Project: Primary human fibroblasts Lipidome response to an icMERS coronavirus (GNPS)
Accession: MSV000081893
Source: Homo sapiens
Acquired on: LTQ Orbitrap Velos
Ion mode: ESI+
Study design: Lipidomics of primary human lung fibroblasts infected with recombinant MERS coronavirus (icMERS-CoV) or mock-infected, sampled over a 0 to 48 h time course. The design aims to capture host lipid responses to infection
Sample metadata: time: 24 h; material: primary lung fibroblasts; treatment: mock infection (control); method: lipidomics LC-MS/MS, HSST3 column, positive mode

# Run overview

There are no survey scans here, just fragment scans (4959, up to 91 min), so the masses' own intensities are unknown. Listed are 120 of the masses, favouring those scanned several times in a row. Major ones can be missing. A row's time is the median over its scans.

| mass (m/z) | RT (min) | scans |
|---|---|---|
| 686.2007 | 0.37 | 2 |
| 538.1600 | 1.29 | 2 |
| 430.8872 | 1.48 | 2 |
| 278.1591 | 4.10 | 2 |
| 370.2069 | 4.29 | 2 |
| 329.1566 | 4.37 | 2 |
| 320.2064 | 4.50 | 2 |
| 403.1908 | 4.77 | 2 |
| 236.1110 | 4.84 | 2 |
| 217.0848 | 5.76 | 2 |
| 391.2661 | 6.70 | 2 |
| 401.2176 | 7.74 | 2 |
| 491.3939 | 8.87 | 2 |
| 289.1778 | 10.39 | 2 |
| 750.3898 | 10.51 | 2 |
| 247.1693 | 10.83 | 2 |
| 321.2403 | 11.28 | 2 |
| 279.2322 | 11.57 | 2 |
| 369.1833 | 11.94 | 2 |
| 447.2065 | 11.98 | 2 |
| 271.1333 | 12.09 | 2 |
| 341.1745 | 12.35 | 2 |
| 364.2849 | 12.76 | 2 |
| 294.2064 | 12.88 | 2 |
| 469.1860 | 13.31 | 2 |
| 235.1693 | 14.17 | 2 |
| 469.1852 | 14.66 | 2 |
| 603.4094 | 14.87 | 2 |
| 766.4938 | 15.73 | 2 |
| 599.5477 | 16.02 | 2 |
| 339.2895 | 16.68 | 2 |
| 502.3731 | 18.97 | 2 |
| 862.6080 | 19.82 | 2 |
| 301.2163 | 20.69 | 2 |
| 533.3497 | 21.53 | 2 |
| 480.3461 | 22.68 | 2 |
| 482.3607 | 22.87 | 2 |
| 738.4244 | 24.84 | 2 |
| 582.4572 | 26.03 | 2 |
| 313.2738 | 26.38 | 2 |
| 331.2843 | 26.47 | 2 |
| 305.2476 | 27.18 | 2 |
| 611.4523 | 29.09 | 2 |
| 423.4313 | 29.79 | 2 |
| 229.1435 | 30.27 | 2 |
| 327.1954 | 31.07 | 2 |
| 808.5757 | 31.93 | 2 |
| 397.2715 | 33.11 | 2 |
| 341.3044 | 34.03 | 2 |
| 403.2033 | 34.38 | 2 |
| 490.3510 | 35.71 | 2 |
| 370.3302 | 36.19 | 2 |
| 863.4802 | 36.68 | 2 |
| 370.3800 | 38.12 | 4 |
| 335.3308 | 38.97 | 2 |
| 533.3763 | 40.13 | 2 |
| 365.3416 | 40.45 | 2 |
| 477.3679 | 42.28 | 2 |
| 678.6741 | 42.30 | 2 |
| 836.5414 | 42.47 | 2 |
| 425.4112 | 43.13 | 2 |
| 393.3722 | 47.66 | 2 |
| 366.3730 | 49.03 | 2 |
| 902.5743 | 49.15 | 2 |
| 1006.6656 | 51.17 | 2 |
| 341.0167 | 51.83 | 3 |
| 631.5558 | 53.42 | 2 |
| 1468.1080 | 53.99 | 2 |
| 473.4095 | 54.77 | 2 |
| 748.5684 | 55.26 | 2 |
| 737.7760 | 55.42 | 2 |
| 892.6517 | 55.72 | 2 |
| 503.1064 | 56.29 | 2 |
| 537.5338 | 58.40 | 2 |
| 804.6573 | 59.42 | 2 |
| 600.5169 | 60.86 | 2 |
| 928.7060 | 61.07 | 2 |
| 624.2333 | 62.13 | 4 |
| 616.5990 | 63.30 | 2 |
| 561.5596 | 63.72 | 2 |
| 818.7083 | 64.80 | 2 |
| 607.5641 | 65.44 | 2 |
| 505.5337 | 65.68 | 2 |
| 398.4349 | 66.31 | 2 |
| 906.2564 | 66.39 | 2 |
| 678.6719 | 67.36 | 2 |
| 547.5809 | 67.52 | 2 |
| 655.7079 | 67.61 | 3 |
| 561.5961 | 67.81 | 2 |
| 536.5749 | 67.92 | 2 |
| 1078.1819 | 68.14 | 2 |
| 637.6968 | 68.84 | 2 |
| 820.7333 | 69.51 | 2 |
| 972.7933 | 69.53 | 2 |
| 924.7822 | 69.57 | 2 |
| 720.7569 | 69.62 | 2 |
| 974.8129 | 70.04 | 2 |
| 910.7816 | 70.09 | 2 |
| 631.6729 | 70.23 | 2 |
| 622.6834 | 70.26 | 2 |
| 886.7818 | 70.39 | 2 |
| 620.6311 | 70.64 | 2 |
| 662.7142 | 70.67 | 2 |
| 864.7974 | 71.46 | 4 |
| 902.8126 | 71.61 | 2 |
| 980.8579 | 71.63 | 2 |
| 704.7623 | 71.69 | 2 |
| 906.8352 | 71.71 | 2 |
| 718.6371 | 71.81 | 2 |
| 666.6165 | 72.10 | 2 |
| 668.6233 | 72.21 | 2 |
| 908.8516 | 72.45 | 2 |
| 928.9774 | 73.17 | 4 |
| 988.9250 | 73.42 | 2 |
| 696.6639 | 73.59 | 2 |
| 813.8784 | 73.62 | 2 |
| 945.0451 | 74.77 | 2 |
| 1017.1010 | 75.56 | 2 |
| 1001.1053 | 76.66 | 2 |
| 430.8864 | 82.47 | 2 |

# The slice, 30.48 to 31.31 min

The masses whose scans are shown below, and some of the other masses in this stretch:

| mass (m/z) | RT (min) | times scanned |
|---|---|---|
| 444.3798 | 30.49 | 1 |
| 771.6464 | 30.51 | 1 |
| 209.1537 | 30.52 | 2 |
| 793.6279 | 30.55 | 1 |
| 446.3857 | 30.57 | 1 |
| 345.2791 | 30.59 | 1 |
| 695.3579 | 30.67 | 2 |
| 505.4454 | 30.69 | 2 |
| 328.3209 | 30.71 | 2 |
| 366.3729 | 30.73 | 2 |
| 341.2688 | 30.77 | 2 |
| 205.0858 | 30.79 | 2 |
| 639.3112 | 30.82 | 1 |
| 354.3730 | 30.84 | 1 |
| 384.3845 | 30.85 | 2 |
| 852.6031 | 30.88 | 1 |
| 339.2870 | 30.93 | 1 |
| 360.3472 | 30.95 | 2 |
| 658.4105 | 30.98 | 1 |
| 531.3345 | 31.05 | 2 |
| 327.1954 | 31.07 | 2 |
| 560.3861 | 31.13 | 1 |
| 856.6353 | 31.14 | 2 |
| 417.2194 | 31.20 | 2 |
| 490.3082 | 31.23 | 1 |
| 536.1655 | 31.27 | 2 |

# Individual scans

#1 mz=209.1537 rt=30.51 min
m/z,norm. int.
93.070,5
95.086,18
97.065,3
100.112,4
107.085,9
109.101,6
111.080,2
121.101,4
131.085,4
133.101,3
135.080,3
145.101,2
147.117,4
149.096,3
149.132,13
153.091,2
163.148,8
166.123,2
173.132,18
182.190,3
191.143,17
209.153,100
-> Ion formula C13H21O2+; adduct and structure open. (p = 1.00).
Assigned peaks:
- 209.153: C13H21O2+ precursor
- 191.143: C13H19O+ (loss of H2O)
- 173.132: C13H17+ (loss of 2 H2O)
- 163.148: C12H19+ (loss of CH2O2)
- 153.091: C9H13O2+ (loss of C4H8)
- 149.132: C11H17+ (loss of C2H4O2)
- 149.096: C10H13O+ (loss of C3H8O)
- 147.117: C11H15+ (loss of C2H6O2)
- 145.101: C11H13+
- 135.080: C9H11O+ (loss of C4H10O)
- 133.101: C10H13+ (loss of C3H8O2)
- 131.085: C10H11+
- 121.101: C9H13+ (loss of C4H8O2)
- 111.080: C7H11O+ (loss of C6H10O)
- 109.101: C8H13+
- 107.085: C8H11+
- 97.065: C6H9O+
- 95.086: C7H11+
- 93.070: C7H9+

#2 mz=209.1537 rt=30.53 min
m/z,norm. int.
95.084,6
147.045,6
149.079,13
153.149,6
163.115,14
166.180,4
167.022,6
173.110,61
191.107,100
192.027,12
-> Ion formula C13H21O2+; adduct and structure open. This scan alone may not settle the call. Much of the strong signal is not assigned to this ion.

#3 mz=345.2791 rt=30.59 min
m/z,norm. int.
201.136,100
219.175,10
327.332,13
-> Ion formula C23H37O2+; adduct and structure open. This scan alone may not settle the call. Much of the strong signal is not assigned to this ion.

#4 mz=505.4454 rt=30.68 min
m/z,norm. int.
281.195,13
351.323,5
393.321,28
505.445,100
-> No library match. Ranked ion formulas (unconfirmed): C30H57N4O2+, score 0.33.

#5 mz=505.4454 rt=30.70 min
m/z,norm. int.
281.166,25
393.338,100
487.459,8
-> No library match. Ranked ion formulas (unconfirmed): C35H57N2+, score 0.48; C30H57N4O2+, score 0.27.

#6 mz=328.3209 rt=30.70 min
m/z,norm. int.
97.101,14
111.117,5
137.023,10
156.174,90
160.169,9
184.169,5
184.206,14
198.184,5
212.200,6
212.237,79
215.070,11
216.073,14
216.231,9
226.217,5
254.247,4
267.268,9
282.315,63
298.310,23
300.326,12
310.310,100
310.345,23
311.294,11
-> [M+H]+ of C20H41NO2; probably NAE 18:0, CCCCCCCCCCCCCCCCCC(=O)NCCO or a near isomer. (p = 0.81).
Ranked candidates for C20H41NO2 [M+H]+:
- NAE 18:0, CCCCCCCCCCCCCCCCCC(=O)NCCO 0.33
- other 0.67
Assigned peaks:
- 311.294: C20H39O2+ (loss of NH3)
- 310.310: C20H40NO+ (loss of H2O)
- 300.326: C19H42NO+ (loss of CO)
- 298.310: C19H40NO+ (loss of CH2O)
- 282.315: C19H40N+ (loss of CH2O2)
- 267.268: C18H35O+ (loss of C2H7NO)
- 254.247: C16H32NO+ (loss of C4H10O)
- 226.217: C14H28NO+
- 216.231: C13H30NO+
- 212.237: C14H30N+
- 212.200: C13H26NO+
- 198.184: C12H24NO+
- 184.206: C12H26N+
- 184.169: C11H22NO+
- 160.169: C9H22NO+
- 156.174: C10H22N+
- 111.117: C8H15+
- 97.101: C7H13+

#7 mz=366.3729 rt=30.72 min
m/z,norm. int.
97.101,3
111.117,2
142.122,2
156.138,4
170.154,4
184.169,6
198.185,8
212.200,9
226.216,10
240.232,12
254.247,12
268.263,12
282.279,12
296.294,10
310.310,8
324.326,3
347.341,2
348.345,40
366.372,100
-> Ion formula C24H48NO+; adduct and structure open. (p = 1.00).
Assigned peaks:
- 366.372: C24H48NO+ precursor
- 324.326: C21H42NO+ (loss of C3H6)
- 310.310: C20H40NO+ (loss of C4H8)
- 296.294: C19H38NO+ (loss of C5H10)
- 282.279: C18H36NO+ (loss of C6H12)
- 268.263: C17H34NO+ (loss of C7H14)
- 254.247: C16H32NO+
- 240.232: C15H30NO+
- 226.216: C14H28NO+
- 212.200: C13H26NO+
- 198.185: C12H24NO+
- 184.169: C11H22NO+
- 170.154: C10H20NO+
- 156.138: C9H18NO+
- 142.122: C8H16NO+
- 111.117: C8H15+
- 97.101: C7H13+

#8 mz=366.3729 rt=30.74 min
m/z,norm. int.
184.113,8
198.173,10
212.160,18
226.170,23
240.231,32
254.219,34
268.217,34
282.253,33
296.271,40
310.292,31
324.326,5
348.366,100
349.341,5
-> Best ion formula, uncertain: C24H48NO+. Much of the strong signal is not assigned to this ion.

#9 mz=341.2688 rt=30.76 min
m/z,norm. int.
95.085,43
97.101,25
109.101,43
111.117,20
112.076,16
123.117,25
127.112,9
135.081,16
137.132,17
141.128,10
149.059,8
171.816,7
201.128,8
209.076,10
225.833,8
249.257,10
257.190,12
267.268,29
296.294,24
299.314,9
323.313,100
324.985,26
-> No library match. No confident formula. Mass differences fit C2H2O3 to 267.268. Low-mass fragments fit 123.117 C9H15+, 111.117 C8H15+, 97.101 C7H13+.

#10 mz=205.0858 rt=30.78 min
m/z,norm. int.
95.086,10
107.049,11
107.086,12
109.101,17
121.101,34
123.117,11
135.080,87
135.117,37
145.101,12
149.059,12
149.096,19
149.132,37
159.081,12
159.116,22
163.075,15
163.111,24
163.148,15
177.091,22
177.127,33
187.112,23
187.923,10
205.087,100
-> Ion formula C12H13O3+; adduct and structure open.

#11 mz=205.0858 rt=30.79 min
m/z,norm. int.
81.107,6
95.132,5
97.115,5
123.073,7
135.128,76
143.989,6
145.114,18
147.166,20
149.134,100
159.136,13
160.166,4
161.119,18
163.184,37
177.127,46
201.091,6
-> Ion formula C12H13O3+; adduct and structure open. This scan alone may not settle the call. Much of the strong signal is not assigned to this ion.

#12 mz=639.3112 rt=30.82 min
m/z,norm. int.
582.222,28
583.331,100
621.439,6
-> Best ion formula, uncertain: C44H39N4O+. This scan alone may not settle the call. Much of the strong signal is not assigned to this ion.

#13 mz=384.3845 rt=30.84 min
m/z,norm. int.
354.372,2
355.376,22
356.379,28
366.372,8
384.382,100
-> Best ion formula, uncertain: C24H50NO2+.

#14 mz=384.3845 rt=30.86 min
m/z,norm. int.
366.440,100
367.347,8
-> Best ion formula, uncertain: C24H50NO2+. Much of the strong signal is not assigned to this ion.

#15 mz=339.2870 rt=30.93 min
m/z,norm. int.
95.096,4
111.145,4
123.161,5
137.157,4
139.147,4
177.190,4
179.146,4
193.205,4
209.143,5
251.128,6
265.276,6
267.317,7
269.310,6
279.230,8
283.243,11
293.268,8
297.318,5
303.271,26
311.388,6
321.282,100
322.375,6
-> Best ion formula, uncertain: C21H39O3+.

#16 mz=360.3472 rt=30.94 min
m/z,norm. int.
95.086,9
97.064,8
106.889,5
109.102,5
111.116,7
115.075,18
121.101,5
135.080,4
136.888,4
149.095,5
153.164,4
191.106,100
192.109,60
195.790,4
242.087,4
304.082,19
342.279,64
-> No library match. No confident formula. Low-mass fragments fit 111.116 C8H15+, 109.102 C8H13+, 95.086 C7H11+.

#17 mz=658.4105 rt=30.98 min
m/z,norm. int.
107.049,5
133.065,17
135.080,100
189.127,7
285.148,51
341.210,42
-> Ion C41H56NO6+, likely [M+NH4]+ of C41H52O6; structure open. (p = 0.87). Likely class: Benzene and substituted derivatives.
Ranked candidates for C41H52O6 [M+NH4]+:
- CC(C)(C)c1ccc(OCC(O)COc2ccc(C(C)(C)c3ccc(OCC(O)COc4ccc(C(C)(C)C)cc4)cc3)cc2)cc1 (in silico) 0.22
- other 0.78
Assigned peaks:
- 341.210: C22H29O3+
- 285.148: C18H21O3+
- 189.127: C13H17O+
- 135.080: C9H11O+
- 133.065: C9H9O+
- 107.049: C7H7O+

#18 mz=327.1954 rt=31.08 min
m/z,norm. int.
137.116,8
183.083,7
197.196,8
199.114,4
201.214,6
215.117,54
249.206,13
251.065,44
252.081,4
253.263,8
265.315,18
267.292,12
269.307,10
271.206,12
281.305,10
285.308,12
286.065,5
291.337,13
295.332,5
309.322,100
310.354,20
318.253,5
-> Ion formula C21H27O3+; adduct and structure open. This scan alone may not settle the call.

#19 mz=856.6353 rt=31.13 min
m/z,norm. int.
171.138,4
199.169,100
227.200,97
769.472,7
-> Ion C44H90NO14+, likely [M+NH4]+ of C44H86O14; structure open. (p = 0.75).
Ranked candidates for C44H86O14 [M+NH4]+:
- CCCCCCCCCCCC(=O)OCCOCCOCCOCCOCCOCCOCCOCCOCCOCCOCCOC(=O)CCCCCCCCC 0.45
- other 0.55
Assigned peaks:
- 227.200: C14H27O2+
- 199.169: C12H23O2+
- 171.138: C10H19O2+

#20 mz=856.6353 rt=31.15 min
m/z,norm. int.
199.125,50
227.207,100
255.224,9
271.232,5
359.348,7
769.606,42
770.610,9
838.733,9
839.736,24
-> Best ion formula, uncertain: C44H90NO14+. This scan alone may not settle the call. Much of the strong signal is not assigned to this ion.

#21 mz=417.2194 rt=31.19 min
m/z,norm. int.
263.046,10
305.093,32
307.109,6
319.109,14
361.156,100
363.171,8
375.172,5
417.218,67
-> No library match. Ranked ion formulas (unconfirmed): C23H33N2O3S+, score 0.19. Mass differences fit C4H8 to 361.156.

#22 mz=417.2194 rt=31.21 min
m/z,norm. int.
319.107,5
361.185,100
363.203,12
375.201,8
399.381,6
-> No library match. Ranked ion formulas (unconfirmed): C23H33N2O3S+, score 0.10.

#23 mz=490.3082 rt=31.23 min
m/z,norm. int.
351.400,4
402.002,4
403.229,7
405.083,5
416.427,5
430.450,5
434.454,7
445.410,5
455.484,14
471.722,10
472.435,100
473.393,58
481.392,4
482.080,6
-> Best ion formula, uncertain: C28H45NO4P+. This ion alone may not settle the call. Much of the strong signal is not assigned to this ion.

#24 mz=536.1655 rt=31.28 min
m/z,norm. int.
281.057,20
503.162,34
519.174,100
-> Likely siloxane background ion. This scan alone may not settle the call. (p = 0.93)

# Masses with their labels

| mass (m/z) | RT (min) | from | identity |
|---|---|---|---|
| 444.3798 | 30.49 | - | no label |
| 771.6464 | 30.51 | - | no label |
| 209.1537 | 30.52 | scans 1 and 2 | C13H21O2+ |
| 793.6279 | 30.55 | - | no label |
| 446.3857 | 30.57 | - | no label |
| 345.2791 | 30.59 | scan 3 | probably C23H37O2+ (the spectrum may be mixed) |
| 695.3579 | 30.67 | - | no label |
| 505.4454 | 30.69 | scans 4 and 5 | no label |
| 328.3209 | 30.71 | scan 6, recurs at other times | likely NAE 18:0 or an isomer, C20H41NO2 [M+H]+ (perhaps background, or a peak's tail) |
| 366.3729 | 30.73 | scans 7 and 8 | C24H48NO+ |
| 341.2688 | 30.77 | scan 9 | no label |
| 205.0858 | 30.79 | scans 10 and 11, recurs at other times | probably C12H13O3+ (perhaps background, or a peak's tail) |
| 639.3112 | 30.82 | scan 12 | tentatively C44H39N4O+ (the spectrum may be mixed) |
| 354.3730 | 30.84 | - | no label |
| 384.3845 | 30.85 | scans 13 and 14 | tentatively C24H50NO2+ |
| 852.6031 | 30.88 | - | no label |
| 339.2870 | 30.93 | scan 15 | tentatively C21H39O3+ |
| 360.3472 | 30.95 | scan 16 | no label |
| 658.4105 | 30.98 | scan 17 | probably C41H52O6 [M+NH4]+ |
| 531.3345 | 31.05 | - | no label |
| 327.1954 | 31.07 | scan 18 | probably C21H27O3+ |
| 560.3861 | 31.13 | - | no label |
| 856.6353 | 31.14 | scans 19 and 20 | probably C44H86O14 [M+NH4]+ |
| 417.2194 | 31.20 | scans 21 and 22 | no label |
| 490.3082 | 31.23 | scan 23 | tentatively C28H45NO4P+ (the spectrum may be mixed) |
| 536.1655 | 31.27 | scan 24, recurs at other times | probably a siloxane background ion (perhaps background, or a peak's tail) |